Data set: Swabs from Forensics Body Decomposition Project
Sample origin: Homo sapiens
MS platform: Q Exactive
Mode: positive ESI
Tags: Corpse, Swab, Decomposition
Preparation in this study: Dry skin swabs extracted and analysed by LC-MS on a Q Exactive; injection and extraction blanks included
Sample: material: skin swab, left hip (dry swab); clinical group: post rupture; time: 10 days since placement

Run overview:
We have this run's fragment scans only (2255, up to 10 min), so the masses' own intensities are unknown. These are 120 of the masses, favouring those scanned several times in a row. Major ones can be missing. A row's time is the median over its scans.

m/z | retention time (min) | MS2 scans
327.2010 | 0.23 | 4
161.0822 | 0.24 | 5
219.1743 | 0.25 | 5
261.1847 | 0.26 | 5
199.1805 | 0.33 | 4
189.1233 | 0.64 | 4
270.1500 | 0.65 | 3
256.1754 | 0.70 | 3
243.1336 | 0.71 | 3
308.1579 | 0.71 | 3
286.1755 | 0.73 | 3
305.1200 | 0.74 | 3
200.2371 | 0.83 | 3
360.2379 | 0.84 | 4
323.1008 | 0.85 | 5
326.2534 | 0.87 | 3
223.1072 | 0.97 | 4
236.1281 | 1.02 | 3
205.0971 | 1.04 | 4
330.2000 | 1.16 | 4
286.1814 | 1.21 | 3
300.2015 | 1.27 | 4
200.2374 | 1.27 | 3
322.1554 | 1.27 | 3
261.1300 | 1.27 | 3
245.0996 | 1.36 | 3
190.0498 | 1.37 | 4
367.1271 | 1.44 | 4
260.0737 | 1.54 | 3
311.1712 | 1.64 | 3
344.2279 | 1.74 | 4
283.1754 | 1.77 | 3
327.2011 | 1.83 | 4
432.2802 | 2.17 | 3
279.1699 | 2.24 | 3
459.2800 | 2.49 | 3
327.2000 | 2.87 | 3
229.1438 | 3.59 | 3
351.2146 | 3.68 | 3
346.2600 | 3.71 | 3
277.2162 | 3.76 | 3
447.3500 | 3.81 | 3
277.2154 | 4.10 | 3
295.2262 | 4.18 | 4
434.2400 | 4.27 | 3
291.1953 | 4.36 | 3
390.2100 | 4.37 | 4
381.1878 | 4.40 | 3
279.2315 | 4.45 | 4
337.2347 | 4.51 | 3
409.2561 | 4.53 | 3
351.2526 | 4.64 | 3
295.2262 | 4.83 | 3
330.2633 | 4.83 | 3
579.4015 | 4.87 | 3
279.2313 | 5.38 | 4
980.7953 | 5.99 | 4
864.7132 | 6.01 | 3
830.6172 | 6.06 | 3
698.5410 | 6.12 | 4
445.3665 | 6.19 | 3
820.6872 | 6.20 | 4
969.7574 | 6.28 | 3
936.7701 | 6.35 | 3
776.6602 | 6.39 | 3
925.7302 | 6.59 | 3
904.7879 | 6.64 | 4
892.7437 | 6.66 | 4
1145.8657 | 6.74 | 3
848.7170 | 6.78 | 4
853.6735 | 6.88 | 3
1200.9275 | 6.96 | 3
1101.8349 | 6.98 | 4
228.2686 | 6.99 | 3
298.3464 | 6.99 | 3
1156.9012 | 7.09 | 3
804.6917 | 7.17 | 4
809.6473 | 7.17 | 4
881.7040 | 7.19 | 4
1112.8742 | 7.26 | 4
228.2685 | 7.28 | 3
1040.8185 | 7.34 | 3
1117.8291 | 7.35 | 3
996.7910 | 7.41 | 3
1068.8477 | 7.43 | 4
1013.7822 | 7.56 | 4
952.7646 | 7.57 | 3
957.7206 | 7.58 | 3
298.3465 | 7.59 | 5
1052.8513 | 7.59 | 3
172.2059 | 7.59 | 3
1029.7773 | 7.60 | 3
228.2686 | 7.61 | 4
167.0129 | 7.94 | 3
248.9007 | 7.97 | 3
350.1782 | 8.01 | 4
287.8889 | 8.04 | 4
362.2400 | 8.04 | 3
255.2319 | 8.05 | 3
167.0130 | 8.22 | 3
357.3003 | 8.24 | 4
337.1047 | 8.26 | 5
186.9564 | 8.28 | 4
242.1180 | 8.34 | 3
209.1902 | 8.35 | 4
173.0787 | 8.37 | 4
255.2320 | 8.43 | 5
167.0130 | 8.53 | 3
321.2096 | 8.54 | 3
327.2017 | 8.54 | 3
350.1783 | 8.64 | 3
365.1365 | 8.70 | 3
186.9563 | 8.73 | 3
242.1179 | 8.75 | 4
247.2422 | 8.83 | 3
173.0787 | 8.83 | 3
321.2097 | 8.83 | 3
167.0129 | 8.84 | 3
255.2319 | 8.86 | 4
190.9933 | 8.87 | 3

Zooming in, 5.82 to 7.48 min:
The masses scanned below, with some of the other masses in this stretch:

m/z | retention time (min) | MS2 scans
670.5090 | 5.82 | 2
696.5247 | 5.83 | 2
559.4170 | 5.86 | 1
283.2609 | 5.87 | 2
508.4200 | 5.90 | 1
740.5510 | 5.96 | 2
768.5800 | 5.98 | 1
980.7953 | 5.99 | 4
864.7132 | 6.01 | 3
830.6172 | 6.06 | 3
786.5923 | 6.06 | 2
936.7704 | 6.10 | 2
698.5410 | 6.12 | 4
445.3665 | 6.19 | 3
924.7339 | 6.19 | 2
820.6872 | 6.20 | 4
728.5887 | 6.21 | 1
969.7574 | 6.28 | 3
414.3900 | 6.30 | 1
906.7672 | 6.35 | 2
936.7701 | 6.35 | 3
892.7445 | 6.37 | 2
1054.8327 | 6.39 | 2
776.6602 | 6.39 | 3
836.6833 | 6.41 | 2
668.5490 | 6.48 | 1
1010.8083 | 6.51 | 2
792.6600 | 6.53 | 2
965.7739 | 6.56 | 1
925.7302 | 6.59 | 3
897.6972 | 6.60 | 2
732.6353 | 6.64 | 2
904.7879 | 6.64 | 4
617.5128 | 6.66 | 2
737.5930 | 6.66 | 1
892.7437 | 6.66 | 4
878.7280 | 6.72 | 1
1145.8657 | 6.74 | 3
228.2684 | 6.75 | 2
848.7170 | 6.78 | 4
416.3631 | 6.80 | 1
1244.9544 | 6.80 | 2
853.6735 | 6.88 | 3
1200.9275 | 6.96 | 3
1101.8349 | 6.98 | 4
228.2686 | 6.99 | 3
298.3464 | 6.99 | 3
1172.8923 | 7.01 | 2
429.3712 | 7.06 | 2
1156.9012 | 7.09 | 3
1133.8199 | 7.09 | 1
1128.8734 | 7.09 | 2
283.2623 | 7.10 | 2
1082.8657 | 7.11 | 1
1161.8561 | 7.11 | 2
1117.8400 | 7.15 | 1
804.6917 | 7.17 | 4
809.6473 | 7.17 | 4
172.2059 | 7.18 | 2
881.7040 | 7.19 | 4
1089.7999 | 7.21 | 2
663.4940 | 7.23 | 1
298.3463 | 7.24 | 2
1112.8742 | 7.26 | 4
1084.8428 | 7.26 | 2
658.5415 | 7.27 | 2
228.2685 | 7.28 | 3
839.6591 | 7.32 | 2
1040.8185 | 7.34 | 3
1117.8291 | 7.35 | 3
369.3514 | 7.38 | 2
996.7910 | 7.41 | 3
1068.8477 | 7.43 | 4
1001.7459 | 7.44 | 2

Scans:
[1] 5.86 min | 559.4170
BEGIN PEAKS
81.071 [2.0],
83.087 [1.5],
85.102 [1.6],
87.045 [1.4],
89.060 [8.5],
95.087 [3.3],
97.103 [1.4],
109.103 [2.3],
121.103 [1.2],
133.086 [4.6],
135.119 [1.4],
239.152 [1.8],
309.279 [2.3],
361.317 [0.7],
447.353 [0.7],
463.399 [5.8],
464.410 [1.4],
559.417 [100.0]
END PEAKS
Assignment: Tentative composition C29H60NaO8+. This ion alone may not settle the call.

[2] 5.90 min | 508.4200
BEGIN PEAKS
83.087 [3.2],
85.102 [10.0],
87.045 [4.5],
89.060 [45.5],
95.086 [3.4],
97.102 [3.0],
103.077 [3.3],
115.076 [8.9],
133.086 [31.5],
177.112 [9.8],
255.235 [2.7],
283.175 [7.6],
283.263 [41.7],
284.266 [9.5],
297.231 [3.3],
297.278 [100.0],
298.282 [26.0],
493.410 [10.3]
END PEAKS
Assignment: Tentative composition C27H58NO7+. Much of the strong signal is not assigned to this ion.

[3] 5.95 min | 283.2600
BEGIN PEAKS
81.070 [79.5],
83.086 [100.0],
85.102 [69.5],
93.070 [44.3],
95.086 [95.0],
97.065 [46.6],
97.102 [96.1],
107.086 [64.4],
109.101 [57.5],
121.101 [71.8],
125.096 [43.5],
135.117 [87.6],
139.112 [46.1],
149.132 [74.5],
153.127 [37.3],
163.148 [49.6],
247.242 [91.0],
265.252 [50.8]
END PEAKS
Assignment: By mass alone: 83.086 C6H11+, 81.070 C6H9+. No confident formula. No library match.

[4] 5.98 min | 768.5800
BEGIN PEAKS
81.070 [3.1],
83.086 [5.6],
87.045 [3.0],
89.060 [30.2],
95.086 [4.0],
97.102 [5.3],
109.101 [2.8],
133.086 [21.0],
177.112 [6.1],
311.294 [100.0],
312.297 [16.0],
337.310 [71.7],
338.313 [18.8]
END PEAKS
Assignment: By mass alone: 97.102 C7H13+, 89.060 C4H9O2+, 83.086 C6H11+. Commonly read as 89.060 (polyethylene glycol unit), though other structures fit. No confident formula. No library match.

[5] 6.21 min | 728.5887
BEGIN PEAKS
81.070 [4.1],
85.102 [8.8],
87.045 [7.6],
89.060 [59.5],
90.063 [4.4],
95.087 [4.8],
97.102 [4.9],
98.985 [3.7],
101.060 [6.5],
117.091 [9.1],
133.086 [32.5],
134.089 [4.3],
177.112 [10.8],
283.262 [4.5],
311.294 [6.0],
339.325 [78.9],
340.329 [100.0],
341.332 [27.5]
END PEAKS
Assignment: Ion C38H82NO11+, likely [M+NH4]+ of C38H78O11; structure open. Likely class: Organooxygen compounds. This scan alone may not settle the call.
Possible structures for C38H78O11 [M+NH4]+ (probability): CCCCCCCCCCCCCCCCCCOCCOCCOCCOCCOCCOCCOCCOCCOCCOCCO (0.42); other (0.58)

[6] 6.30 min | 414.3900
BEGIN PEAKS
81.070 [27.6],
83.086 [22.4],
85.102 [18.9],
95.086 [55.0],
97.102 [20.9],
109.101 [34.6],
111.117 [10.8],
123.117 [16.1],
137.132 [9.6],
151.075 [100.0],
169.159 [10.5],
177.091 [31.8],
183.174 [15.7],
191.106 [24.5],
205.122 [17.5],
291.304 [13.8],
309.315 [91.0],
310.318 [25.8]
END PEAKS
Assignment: Peaks explained: 309.315 C21H41O+, 109.101 C8H13+, 95.086 C7H11+. Ion C25H52NO3+, likely [M+NH4]+ of C25H48O3; structure open.

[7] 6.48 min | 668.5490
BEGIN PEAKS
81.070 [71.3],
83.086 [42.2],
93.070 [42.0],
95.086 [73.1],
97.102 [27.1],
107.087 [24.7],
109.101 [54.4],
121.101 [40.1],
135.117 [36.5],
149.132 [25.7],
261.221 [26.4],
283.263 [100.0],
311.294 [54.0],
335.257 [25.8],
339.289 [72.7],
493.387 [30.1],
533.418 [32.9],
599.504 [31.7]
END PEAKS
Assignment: Tentative composition C39H74NO7+.

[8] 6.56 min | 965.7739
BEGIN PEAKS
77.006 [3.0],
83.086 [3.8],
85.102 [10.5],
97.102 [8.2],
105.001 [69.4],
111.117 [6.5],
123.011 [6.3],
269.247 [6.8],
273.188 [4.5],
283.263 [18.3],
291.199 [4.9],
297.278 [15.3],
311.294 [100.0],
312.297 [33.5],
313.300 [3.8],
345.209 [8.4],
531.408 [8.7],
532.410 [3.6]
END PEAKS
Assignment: By mass alone: 111.117 C8H15+, 97.102 C7H13+, 85.102 C6H13+. No confident formula. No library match.

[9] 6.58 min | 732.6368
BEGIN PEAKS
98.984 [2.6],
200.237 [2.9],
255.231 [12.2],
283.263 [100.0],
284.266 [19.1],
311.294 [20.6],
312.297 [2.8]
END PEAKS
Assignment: Tentative composition C42H86NO8+.

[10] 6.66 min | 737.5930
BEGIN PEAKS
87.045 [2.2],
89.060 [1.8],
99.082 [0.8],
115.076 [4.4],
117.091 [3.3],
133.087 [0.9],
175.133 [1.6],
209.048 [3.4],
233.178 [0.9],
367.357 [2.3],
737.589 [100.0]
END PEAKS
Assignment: By mass alone: 89.060 C4H9O2+, 87.045 C4H7O2+. Commonly read as 89.060 (polyethylene glycol unit), though other structures fit. No confident formula. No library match.

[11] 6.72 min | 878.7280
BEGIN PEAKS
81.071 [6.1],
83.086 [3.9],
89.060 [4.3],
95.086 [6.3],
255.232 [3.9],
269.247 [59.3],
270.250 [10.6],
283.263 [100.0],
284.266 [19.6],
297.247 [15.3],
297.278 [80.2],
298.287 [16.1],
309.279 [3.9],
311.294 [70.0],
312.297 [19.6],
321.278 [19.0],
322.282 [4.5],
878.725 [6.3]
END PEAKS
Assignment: Tentative composition C56H96NO6+. This ion alone may not settle the call.

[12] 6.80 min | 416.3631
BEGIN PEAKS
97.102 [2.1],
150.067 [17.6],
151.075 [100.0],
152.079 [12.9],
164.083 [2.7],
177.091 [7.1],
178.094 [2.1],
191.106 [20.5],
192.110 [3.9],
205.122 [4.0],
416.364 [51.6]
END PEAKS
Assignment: Candidate ion formulas, none certain: C26H46N3O+ 0.31. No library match.

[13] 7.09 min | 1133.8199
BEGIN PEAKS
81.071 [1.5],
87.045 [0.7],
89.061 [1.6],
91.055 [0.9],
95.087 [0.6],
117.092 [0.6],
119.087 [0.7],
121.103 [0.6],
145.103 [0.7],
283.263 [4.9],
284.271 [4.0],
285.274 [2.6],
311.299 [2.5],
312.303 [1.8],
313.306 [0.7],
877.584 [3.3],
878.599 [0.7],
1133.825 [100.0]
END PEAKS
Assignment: By mass alone: 119.087 C9H11+, 87.045 C4H7O2+. No confident formula. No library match.

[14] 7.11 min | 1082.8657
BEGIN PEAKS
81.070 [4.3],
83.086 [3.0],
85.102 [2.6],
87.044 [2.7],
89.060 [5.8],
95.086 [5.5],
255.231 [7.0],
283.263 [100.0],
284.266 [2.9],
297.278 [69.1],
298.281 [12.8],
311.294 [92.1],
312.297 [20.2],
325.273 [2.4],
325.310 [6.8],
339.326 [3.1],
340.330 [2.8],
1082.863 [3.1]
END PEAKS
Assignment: By mass alone: 95.086 C7H11+, 89.060 C4H9O2+. No confident formula. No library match.

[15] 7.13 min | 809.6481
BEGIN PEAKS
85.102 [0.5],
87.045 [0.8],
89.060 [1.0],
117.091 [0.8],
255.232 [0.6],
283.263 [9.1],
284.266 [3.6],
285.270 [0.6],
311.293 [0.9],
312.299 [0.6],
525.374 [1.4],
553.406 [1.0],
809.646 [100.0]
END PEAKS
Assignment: Tentatively CCCCCCCCCCCCCCCCCC(=O)OCCOCCOCCOCCOCCOCCOC(=O)CCCCCCCCCCCCCCC or a related isomer (C46H90O9, [M+Na]+). This ion alone may not settle the call.

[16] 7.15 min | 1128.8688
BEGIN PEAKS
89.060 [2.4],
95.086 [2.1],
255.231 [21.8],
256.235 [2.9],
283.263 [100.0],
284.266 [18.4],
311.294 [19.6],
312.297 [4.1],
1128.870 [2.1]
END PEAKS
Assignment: Tentative composition C60H122NO17+.
Possible structures for C60H118O17 [M+NH4]+ (probability): CCCCCCCCCCCCCCCC(=O)OCCOCCOCCOCCOCCOCCOCCOCCOCCOCCOCCOCCOCCOCCOC(=O)CCCCCCCCCCCCCCC (in silico) (0.14); other (0.86)

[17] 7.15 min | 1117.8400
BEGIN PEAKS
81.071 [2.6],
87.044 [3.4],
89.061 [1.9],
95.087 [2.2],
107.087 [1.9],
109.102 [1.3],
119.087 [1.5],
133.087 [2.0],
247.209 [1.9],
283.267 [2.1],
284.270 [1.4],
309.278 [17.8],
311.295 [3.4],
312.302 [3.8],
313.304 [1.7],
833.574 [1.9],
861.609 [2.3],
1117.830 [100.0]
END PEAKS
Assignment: By mass alone: 109.102 C8H13+, 87.044 C4H7O2+. No confident formula. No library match.

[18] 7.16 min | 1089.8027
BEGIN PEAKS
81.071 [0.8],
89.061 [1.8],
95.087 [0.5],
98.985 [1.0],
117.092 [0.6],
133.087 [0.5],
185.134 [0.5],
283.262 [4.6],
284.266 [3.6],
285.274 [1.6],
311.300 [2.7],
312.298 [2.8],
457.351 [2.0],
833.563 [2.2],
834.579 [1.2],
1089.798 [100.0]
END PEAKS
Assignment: By mass alone: 117.092 C6H13O2+, 95.087 C7H11+, 81.071 C6H9+. No confident formula. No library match.

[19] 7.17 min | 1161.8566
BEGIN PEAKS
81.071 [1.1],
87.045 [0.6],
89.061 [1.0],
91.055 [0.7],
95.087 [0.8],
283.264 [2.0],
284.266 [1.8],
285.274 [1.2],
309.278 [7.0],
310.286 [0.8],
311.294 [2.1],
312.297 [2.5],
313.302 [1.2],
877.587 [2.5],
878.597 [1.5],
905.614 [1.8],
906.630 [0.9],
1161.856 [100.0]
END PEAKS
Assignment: By mass alone: 87.045 C4H7O2+. No confident formula. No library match.

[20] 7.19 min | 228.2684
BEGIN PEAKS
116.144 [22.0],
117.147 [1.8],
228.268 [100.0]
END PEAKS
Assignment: Composition C15H34N+; not identified further. Likely class: Organonitrogen compounds.

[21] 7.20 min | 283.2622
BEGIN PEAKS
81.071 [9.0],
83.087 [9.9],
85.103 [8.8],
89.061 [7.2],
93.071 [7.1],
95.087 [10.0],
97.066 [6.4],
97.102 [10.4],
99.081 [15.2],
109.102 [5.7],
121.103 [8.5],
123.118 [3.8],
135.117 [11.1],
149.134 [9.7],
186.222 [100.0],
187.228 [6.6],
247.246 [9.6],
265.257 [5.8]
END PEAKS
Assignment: By mass alone: 109.102 C8H13+, 99.081 C6H11O+. No confident formula. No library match.

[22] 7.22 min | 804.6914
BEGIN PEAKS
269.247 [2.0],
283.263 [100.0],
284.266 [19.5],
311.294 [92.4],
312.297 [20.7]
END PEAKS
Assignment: Comes out with scan 15, and the two masses fit one molecule, C46H90O9, as [M+Na]+ there and [M+NH4]+ here. [M+NH4]+ of C46H90O9; probably CCCCCCCCCCCCCCCCCC(=O)OCCOCCOCCOCCOCCOCCOC(=O)CCCCCCCCCCCCCCC or a near isomer.

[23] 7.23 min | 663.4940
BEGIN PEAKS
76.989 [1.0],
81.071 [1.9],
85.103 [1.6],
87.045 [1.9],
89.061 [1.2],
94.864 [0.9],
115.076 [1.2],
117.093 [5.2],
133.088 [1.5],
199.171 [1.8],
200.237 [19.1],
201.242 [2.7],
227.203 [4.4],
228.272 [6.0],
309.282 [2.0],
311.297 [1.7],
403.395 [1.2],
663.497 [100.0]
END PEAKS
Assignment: Composition C41H68NaO5+; not identified further. This ion alone may not settle the call.

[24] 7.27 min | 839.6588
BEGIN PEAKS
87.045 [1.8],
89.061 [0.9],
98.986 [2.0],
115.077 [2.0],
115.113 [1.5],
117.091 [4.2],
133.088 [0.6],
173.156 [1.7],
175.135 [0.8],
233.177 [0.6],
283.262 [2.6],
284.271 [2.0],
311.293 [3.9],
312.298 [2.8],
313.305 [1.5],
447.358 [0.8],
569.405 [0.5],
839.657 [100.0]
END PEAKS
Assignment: By mass alone: 89.061 C4H9O2+. Commonly read as 89.061 (polyethylene glycol unit), though other structures fit. No confident formula. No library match.

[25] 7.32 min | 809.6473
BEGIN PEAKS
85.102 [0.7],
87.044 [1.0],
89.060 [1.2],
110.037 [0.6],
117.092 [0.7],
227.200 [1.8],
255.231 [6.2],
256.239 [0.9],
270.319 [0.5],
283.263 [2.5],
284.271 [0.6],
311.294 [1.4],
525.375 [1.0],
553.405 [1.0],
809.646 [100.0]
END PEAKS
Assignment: Elutes with scan 22, and the two masses fit one molecule, C46H90O9, as [M+NH4]+ there and [M+Na]+ here. Tentatively CCCCCCCCCCCCCCCCCC(=O)OCCOCCOCCOCCOCCOCCOC(=O)CCCCCCCCCCCCCCC or a related isomer (C46H90O9, [M+Na]+). This ion alone may not settle the call.

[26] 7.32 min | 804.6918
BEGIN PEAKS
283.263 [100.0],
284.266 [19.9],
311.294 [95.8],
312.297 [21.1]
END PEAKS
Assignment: Comes out with scan 15, and together they fit one molecule, C46H90O9, as [M+Na]+ there and [M+NH4]+ here. [M+NH4]+ of C46H90O9; probably CCCCCCCCCCCCCCCCCC(=O)OCCOCCOCCOCCOCCOCCOC(=O)CCCCCCCCCCCCCCC or a near isomer.

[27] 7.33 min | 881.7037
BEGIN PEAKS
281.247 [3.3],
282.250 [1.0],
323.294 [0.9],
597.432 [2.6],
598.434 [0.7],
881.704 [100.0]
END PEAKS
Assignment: Tentative composition C50H98NaO10+. This scan alone may not settle the call.
Possible structures for C50H98O10 [M+Na]+ (probability): CCCCCCCCCCCCCCCCCC(=O)OCCOCCOCCOCCOCCOCCOCCOC(=O)CCCCCCCCCCCCCCCCC (0.28); CCCCCCCCCCCCCCCCCC(=O)OCC(COCCOCCOCCOCCOCCOC)OC(=O)CCCCCCCCCCCCCCCCC (0.03); other (0.69)

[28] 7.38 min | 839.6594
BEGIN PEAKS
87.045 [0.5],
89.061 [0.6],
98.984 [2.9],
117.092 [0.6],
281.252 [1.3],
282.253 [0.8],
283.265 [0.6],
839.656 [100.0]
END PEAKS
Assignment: By mass alone: 117.092 C6H13O2+, 89.061 C4H9O2+, 87.045 C4H7O2+. Commonly read as 89.061 (polyethylene glycol unit), though other structures fit. No confident formula. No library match.

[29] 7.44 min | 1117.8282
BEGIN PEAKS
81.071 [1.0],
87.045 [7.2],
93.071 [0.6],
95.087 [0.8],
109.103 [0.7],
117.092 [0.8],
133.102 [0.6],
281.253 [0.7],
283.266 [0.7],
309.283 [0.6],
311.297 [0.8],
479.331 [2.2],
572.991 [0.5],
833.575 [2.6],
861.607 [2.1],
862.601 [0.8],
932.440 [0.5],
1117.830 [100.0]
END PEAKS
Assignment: By mass alone: 95.087 C7H11+, 93.071 C7H9+, 87.045 C4H7O2+, 81.071 C6H9+. No confident formula. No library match.

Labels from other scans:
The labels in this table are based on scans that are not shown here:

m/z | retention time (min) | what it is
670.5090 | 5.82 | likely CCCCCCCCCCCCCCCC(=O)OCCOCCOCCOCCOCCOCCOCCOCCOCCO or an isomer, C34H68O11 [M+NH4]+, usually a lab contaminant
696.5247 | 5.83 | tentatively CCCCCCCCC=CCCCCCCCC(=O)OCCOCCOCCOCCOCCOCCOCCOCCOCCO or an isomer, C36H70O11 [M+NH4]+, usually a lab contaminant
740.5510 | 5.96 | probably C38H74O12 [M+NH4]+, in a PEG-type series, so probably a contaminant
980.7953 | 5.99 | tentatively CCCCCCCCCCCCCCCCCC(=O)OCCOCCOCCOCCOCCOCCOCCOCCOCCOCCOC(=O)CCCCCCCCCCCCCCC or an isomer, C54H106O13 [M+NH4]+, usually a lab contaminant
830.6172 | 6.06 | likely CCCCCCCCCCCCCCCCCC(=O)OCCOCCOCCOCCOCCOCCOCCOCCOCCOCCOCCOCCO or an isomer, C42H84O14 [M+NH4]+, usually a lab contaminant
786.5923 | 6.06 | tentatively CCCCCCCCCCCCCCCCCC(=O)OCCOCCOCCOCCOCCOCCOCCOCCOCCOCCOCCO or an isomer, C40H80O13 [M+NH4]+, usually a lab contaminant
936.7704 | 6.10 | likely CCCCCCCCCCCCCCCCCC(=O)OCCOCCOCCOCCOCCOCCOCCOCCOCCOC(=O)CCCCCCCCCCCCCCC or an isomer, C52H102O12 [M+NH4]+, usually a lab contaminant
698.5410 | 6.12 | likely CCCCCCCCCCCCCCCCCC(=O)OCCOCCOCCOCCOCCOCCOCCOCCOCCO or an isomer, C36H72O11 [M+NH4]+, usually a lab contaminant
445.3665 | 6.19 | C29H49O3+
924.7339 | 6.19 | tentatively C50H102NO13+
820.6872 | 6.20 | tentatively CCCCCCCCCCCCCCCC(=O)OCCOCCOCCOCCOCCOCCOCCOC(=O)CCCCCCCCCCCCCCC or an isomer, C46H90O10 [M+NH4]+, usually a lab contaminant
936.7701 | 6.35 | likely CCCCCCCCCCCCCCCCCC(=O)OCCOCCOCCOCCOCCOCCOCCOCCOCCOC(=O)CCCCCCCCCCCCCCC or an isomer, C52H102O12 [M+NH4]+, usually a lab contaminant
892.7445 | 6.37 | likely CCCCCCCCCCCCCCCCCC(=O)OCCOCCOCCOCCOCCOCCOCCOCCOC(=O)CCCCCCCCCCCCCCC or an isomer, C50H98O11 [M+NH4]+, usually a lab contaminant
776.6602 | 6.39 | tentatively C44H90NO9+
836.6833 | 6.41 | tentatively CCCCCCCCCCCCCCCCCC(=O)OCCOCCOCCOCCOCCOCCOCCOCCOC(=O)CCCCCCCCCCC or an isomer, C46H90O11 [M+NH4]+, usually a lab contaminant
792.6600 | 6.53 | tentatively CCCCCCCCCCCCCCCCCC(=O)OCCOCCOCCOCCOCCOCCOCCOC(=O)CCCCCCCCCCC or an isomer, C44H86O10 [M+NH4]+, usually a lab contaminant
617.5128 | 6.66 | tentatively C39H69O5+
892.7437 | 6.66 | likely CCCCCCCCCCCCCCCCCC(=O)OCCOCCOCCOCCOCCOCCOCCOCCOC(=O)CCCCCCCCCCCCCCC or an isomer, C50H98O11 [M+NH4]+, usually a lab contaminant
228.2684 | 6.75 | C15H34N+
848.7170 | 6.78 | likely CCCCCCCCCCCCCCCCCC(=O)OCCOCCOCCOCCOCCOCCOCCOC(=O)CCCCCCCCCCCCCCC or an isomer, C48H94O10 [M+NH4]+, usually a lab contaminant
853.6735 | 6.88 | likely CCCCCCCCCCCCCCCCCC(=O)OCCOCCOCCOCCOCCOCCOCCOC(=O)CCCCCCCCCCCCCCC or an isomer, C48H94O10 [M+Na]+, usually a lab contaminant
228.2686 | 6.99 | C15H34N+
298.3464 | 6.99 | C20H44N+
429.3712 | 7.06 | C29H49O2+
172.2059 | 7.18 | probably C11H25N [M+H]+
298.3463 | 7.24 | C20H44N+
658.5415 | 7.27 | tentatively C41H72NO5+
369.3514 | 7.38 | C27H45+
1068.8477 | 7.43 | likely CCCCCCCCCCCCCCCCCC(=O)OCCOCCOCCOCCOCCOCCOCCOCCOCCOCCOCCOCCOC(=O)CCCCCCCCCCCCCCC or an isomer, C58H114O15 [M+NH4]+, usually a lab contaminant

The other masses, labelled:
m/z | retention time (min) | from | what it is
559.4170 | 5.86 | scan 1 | tentatively C29H60NaO8+
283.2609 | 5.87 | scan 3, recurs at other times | unknown (perhaps background, or a peak's tail)
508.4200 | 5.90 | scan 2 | tentatively C27H58NO7+ (the spectrum may be mixed)
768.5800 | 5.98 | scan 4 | unknown
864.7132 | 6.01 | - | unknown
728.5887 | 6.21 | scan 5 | probably C38H78O11 [M+NH4]+
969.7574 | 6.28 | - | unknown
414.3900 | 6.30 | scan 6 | probably C25H48O3 [M+NH4]+
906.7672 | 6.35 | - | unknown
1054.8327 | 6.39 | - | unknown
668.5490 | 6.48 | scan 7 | tentatively C39H74NO7+
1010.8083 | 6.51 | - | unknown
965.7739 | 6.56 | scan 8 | unknown
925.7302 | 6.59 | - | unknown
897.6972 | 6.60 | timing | probably [M+Na]+ of the molecule that gives 892.7437 (C50H98O11), usually a lab contaminant
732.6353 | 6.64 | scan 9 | tentatively C42H86NO8+
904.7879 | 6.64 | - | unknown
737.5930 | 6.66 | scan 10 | unknown
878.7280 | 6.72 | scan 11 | tentatively C56H96NO6+
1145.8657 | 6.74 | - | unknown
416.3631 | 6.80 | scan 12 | unknown
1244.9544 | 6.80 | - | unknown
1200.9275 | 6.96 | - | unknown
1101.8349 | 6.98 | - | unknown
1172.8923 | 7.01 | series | likely a PEG-type polymer or detergent, one of a series with steps of C2H4O
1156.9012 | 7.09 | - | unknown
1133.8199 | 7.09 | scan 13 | unknown
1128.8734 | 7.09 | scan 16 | tentatively C60H122NO17+, in a PEG-type series, so probably a contaminant
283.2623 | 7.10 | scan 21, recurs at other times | unknown (perhaps background, or a peak's tail)
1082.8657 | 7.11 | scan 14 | unknown
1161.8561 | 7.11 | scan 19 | unknown
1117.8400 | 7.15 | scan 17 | unknown
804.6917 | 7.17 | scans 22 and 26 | likely CCCCCCCCCCCCCCCCCC(=O)OCCOCCOCCOCCOCCOCCOC(=O)CCCCCCCCCCCCCCC or an isomer, C46H90O9 [M+NH4]+, usually a lab contaminant
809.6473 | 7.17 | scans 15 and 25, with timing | probably [M+Na]+ of the molecule that gives 804.6917 (C46H90O9), usually a lab contaminant
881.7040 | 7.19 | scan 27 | tentatively C50H98NaO10+
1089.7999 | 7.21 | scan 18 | unknown
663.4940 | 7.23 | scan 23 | probably C41H68NaO5+
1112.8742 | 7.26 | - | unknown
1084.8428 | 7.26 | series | likely a PEG-type polymer or detergent, one of a series with steps of C2H4O
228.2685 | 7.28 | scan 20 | C15H34N+
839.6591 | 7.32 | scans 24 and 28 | unknown
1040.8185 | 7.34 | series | likely a PEG-type polymer or detergent, one of a series with steps of C2H4O
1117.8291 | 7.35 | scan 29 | unknown
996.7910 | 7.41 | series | likely a PEG-type polymer or detergent, one of a series with steps of C2H4O
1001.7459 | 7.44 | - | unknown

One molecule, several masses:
- At 6.66 min, 2 masses probably come from one molecule, likely CCCCCCCCCCCCCCCCCC(=O)OCCOCCOCCOCCOCCOCCOCCOCCOC(=O)CCCCCCCCCCCCCCC or an isomer (C50H98O11), usually a lab contaminant: 892.7437 [M+NH4]+ and 897.6972 [M+Na]+.
- At 7.17 min, 2 masses probably come from one molecule, likely CCCCCCCCCCCCCCCCCC(=O)OCCOCCOCCOCCOCCOCCOC(=O)CCCCCCCCCCCCCCC or an isomer (C46H90O9), usually a lab contaminant: 804.6917 [M+NH4]+ and 809.6473 [M+Na]+.